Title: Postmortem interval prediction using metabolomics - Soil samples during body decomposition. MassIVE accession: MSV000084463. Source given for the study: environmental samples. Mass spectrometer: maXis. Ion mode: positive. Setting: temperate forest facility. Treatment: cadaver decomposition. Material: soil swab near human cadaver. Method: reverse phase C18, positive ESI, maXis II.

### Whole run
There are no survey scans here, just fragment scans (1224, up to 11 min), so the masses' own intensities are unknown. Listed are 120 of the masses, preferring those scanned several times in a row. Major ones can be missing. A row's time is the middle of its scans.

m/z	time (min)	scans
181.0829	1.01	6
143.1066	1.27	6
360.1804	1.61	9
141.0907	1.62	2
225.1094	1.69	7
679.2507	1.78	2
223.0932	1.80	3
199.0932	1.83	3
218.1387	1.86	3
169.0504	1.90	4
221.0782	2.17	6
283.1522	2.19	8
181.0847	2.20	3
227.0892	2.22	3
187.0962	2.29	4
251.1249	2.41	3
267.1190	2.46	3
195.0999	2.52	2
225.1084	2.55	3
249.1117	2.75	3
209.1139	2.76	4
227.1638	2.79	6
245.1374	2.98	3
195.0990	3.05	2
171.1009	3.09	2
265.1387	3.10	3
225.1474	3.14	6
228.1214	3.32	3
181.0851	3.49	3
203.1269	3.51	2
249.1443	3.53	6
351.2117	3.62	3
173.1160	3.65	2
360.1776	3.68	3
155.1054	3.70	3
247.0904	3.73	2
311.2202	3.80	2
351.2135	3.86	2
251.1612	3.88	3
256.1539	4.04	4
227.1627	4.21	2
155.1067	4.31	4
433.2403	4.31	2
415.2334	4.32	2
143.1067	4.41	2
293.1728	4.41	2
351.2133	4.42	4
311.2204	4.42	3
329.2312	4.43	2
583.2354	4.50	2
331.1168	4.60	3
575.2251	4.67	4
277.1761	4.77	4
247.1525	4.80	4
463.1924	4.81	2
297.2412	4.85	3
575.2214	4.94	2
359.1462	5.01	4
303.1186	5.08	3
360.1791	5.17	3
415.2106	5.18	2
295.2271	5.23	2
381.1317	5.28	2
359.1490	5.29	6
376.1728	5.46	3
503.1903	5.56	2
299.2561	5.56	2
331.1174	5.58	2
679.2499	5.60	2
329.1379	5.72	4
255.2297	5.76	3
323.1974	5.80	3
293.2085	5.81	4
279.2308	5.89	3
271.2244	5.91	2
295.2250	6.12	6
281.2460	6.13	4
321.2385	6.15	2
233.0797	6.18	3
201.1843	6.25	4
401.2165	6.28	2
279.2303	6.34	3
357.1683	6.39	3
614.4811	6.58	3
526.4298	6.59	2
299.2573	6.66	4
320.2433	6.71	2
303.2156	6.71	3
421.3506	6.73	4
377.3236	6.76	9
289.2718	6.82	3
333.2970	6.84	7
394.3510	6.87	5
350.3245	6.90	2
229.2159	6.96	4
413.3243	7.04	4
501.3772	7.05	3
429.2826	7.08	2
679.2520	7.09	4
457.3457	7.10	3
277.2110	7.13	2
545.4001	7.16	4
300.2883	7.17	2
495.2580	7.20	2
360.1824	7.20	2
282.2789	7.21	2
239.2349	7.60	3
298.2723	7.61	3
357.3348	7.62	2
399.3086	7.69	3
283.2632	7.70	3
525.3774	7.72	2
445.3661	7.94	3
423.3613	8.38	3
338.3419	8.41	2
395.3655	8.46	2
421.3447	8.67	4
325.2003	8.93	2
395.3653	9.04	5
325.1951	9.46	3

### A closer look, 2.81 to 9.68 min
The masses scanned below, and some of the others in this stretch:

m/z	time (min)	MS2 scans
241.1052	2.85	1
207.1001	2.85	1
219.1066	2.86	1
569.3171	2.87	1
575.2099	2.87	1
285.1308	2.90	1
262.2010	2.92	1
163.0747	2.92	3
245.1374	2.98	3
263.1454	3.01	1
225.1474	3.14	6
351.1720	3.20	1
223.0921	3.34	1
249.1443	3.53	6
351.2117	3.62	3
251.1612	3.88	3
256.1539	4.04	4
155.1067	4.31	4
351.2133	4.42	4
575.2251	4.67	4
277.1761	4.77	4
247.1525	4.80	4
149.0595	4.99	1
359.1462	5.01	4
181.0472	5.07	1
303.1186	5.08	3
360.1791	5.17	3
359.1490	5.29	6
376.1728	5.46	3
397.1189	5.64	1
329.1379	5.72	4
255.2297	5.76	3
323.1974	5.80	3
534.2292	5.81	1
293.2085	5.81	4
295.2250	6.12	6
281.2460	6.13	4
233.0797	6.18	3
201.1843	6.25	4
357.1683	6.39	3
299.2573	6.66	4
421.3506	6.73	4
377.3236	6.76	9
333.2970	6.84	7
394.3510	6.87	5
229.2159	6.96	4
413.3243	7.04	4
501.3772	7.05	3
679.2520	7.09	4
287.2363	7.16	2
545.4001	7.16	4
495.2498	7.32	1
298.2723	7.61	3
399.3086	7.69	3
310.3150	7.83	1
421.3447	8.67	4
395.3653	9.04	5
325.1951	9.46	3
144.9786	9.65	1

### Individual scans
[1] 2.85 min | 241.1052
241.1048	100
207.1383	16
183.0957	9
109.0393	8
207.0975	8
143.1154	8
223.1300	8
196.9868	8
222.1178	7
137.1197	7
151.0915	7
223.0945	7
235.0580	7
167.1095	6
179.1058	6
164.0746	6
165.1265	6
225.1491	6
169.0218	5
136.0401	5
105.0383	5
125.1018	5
Composition C10H18NaO5+; not identified further. This ion alone may not settle the call.

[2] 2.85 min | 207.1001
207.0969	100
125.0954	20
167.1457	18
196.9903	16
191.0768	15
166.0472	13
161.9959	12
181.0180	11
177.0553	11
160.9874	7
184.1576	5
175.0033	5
Tentative composition C10H16NaO3+. This ion alone may not settle the call.

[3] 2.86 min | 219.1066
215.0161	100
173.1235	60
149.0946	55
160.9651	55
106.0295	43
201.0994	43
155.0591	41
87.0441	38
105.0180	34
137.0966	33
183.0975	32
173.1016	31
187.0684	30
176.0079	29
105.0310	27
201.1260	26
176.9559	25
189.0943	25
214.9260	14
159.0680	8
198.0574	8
Losses from the precursor: CH2O2 to 173.1016. Small ions: 87.0441 C4H7O2+.

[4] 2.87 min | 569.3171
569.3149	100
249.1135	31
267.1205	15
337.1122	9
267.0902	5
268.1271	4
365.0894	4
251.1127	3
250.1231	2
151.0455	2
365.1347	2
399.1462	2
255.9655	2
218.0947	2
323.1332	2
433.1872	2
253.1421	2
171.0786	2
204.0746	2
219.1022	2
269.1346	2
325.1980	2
Tentatively dodecaethylene glycol, OCCOCCOCCOCCOCCOCCOCCOCCOCCOCCOCCOCCO or a related isomer (C24H50O13, [M+Na]+). This ion alone may not settle the call. (p = 0.60).
Peak formulas, by exact mass: 569.3149 precursor; 433.1872 C16H33O13+ (loss of C8H17Na); 399.1462 C13H28NaO12+ (loss of C11H22O); 337.1122 C11H22NaO10+; 323.1332 C11H24NaO9+; 251.1127 C10H19O7+; 249.1135 C14H17O4+; 219.1022 C13H15O3+

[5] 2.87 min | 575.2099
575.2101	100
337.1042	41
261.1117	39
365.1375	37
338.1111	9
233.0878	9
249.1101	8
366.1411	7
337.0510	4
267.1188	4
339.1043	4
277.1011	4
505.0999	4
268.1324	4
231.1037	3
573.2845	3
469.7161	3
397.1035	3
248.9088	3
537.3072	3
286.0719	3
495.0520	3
Tentative composition C27H36NaO12+. A better scan would help confirm this. (p = 0.78).
Peak formulas, by exact mass: 575.2101 precursor; 337.1042 C18H18NaO5+; 337.0510 C13H14NaO9+; 231.1037 C14H15O3+

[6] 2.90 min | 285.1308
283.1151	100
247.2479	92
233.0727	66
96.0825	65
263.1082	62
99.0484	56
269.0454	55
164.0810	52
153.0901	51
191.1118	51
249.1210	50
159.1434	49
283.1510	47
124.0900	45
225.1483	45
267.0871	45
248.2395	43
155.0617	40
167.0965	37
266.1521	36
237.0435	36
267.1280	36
Losses from the precursor: C5H8O4 to 153.0901. Small ions: 96.0825 C6H10N+.

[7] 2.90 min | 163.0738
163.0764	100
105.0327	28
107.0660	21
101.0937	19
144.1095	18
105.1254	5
Tentative composition C10H11O2+.

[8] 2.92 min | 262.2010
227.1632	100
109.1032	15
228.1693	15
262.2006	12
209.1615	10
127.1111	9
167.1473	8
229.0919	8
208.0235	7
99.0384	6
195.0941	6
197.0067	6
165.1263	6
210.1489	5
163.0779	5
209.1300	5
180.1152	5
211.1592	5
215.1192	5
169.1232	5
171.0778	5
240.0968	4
Losses from the precursor: H2O + NH3 to 227.1632. Candidate ion formulas, none certain: C13H28NO4+, score 0.23.

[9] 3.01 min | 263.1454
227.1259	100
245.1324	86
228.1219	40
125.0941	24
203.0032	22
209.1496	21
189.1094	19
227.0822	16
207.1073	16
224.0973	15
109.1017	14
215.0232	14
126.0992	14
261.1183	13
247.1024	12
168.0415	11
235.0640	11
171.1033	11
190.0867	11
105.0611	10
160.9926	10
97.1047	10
Tentative composition C12H23O6+. A better scan would help confirm this.

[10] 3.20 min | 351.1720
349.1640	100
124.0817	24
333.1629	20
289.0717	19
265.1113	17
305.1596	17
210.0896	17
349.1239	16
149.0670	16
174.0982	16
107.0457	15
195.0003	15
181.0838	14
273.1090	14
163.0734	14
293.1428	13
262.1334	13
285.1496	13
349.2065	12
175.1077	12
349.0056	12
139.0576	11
Losses from the precursor: H2O to 333.1629. Candidate ion formulas, none certain: C14H27N2O8+, score 0.09.

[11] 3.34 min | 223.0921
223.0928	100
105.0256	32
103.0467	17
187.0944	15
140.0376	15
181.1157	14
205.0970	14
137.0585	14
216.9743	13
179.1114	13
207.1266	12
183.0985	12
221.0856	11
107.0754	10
Tentative composition C10H16NaO4+. This ion alone may not settle the call.

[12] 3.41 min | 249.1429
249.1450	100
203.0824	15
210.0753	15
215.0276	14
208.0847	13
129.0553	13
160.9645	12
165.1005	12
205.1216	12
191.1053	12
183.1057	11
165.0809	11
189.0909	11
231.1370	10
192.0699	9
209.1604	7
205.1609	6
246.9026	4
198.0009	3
Tentative composition C13H22NaO3+. This ion alone may not settle the call.

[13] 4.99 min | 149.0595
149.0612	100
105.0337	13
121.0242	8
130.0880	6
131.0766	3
Tentative composition C9H9O2+. Possibly formed in the source.

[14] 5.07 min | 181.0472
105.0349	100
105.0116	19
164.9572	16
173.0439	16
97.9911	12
Candidate ion formulas, none certain: C9H9O4+, score 0.26.

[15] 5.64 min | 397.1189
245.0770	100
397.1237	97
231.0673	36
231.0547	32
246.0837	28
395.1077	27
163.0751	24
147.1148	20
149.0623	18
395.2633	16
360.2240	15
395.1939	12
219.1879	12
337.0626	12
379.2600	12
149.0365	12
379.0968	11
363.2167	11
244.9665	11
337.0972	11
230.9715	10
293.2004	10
Losses from the precursor: C2H4O2 to 337.0972. Candidate ion formulas, none certain: C15H22N2NaO9+, score 0.11.

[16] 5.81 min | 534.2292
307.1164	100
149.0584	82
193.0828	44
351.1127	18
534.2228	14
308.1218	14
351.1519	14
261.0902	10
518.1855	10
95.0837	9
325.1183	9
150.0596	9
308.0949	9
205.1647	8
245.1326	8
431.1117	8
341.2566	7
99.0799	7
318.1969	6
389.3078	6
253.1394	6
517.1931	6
Likely formula C27H32O10 ([M+NH4]+, ion C27H36NO10+). (p = 0.90). Class: Benzene and substituted derivatives. A better scan would help confirm this.
Chance of each structure for C27H32O10 [M+NH4]+: O=C(CCCC(=O)OCCOCCOC(=O)c1ccccc1)OCCOCCOC(=O)c1ccccc1 (in silico), p=18%; not listed, p=82%
Peak formulas, by exact mass: 308.0949 C11H18NO9+; 307.1164 C16H19O6+; 261.0902 C18H13O2+; 245.1326 C19H17+; 149.0584 C9H9O2+; 99.0799 C6H11O+; 95.0837 C7H11+

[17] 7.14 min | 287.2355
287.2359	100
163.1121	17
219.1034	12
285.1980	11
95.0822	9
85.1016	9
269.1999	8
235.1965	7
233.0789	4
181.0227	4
Tentative composition C18H32NaO+. This ion alone may not settle the call.

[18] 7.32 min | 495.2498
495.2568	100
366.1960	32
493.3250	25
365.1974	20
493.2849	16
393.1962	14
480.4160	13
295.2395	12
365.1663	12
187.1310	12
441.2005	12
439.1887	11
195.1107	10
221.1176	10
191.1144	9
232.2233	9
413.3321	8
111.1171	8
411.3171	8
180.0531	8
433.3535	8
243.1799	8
Losses from the precursor: C4H8 to 439.1887. Small ions: 111.1171 C8H15+.

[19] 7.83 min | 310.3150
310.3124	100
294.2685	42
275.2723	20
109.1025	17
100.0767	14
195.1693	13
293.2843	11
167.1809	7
Small ions: 167.1809 C12H23+, 109.1025 C8H13+.

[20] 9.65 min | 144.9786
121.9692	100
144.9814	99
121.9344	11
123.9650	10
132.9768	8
Likely inorganic or metal-containing ion. A better scan would help confirm this. (p = 0.76)

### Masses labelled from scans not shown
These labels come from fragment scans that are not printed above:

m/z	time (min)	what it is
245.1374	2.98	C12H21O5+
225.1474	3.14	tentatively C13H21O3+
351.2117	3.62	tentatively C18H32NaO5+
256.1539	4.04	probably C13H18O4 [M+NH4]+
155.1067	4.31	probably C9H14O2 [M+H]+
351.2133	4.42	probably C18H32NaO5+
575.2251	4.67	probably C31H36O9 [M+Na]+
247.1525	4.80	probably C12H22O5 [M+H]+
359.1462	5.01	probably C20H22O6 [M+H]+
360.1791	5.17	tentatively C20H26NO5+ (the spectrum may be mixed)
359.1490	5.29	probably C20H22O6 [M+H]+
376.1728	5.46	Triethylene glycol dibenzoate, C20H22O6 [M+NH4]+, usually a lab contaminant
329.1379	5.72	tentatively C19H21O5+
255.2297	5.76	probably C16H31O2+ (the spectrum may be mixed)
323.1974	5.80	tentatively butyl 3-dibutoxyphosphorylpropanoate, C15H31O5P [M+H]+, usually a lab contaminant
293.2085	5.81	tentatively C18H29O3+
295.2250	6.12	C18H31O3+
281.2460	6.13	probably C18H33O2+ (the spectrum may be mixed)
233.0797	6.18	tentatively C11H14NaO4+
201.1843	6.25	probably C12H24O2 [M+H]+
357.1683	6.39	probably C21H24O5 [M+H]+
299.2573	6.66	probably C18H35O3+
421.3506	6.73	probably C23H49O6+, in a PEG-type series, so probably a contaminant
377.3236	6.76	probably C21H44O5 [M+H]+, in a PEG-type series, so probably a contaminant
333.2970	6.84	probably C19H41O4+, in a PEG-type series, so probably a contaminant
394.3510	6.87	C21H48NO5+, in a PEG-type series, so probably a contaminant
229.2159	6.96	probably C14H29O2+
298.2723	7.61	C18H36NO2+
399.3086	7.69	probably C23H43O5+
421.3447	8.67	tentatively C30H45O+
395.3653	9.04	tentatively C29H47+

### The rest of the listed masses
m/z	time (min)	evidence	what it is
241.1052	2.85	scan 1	probably C10H18NaO5+
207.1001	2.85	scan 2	tentatively C10H16NaO3+
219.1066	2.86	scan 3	not assigned
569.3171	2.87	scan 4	tentatively dodecaethylene glycol or an isomer, C24H50O13 [M+Na]+, usually a lab contaminant
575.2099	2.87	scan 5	tentatively C27H36NaO12+
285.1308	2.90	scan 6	not assigned
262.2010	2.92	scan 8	not assigned
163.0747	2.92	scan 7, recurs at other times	tentatively C10H11O2+ (perhaps background, or a peak's tail)
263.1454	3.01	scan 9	tentatively C12H23O6+
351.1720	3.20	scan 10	not assigned
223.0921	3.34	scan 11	tentatively C10H16NaO4+
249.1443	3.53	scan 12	tentatively C13H22NaO3+
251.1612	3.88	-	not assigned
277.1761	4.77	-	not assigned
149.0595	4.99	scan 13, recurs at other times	tentatively C9H9O2+ (perhaps background, or a peak's tail)
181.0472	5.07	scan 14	not assigned
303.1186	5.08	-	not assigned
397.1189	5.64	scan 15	not assigned
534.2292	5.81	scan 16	probably C27H32O10 [M+NH4]+
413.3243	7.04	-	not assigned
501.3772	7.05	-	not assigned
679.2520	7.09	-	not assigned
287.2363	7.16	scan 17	tentatively C18H32NaO+
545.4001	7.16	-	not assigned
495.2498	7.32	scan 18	not assigned
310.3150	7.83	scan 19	not assigned
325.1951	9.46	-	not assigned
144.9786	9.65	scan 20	probably an inorganic or metal-containing ion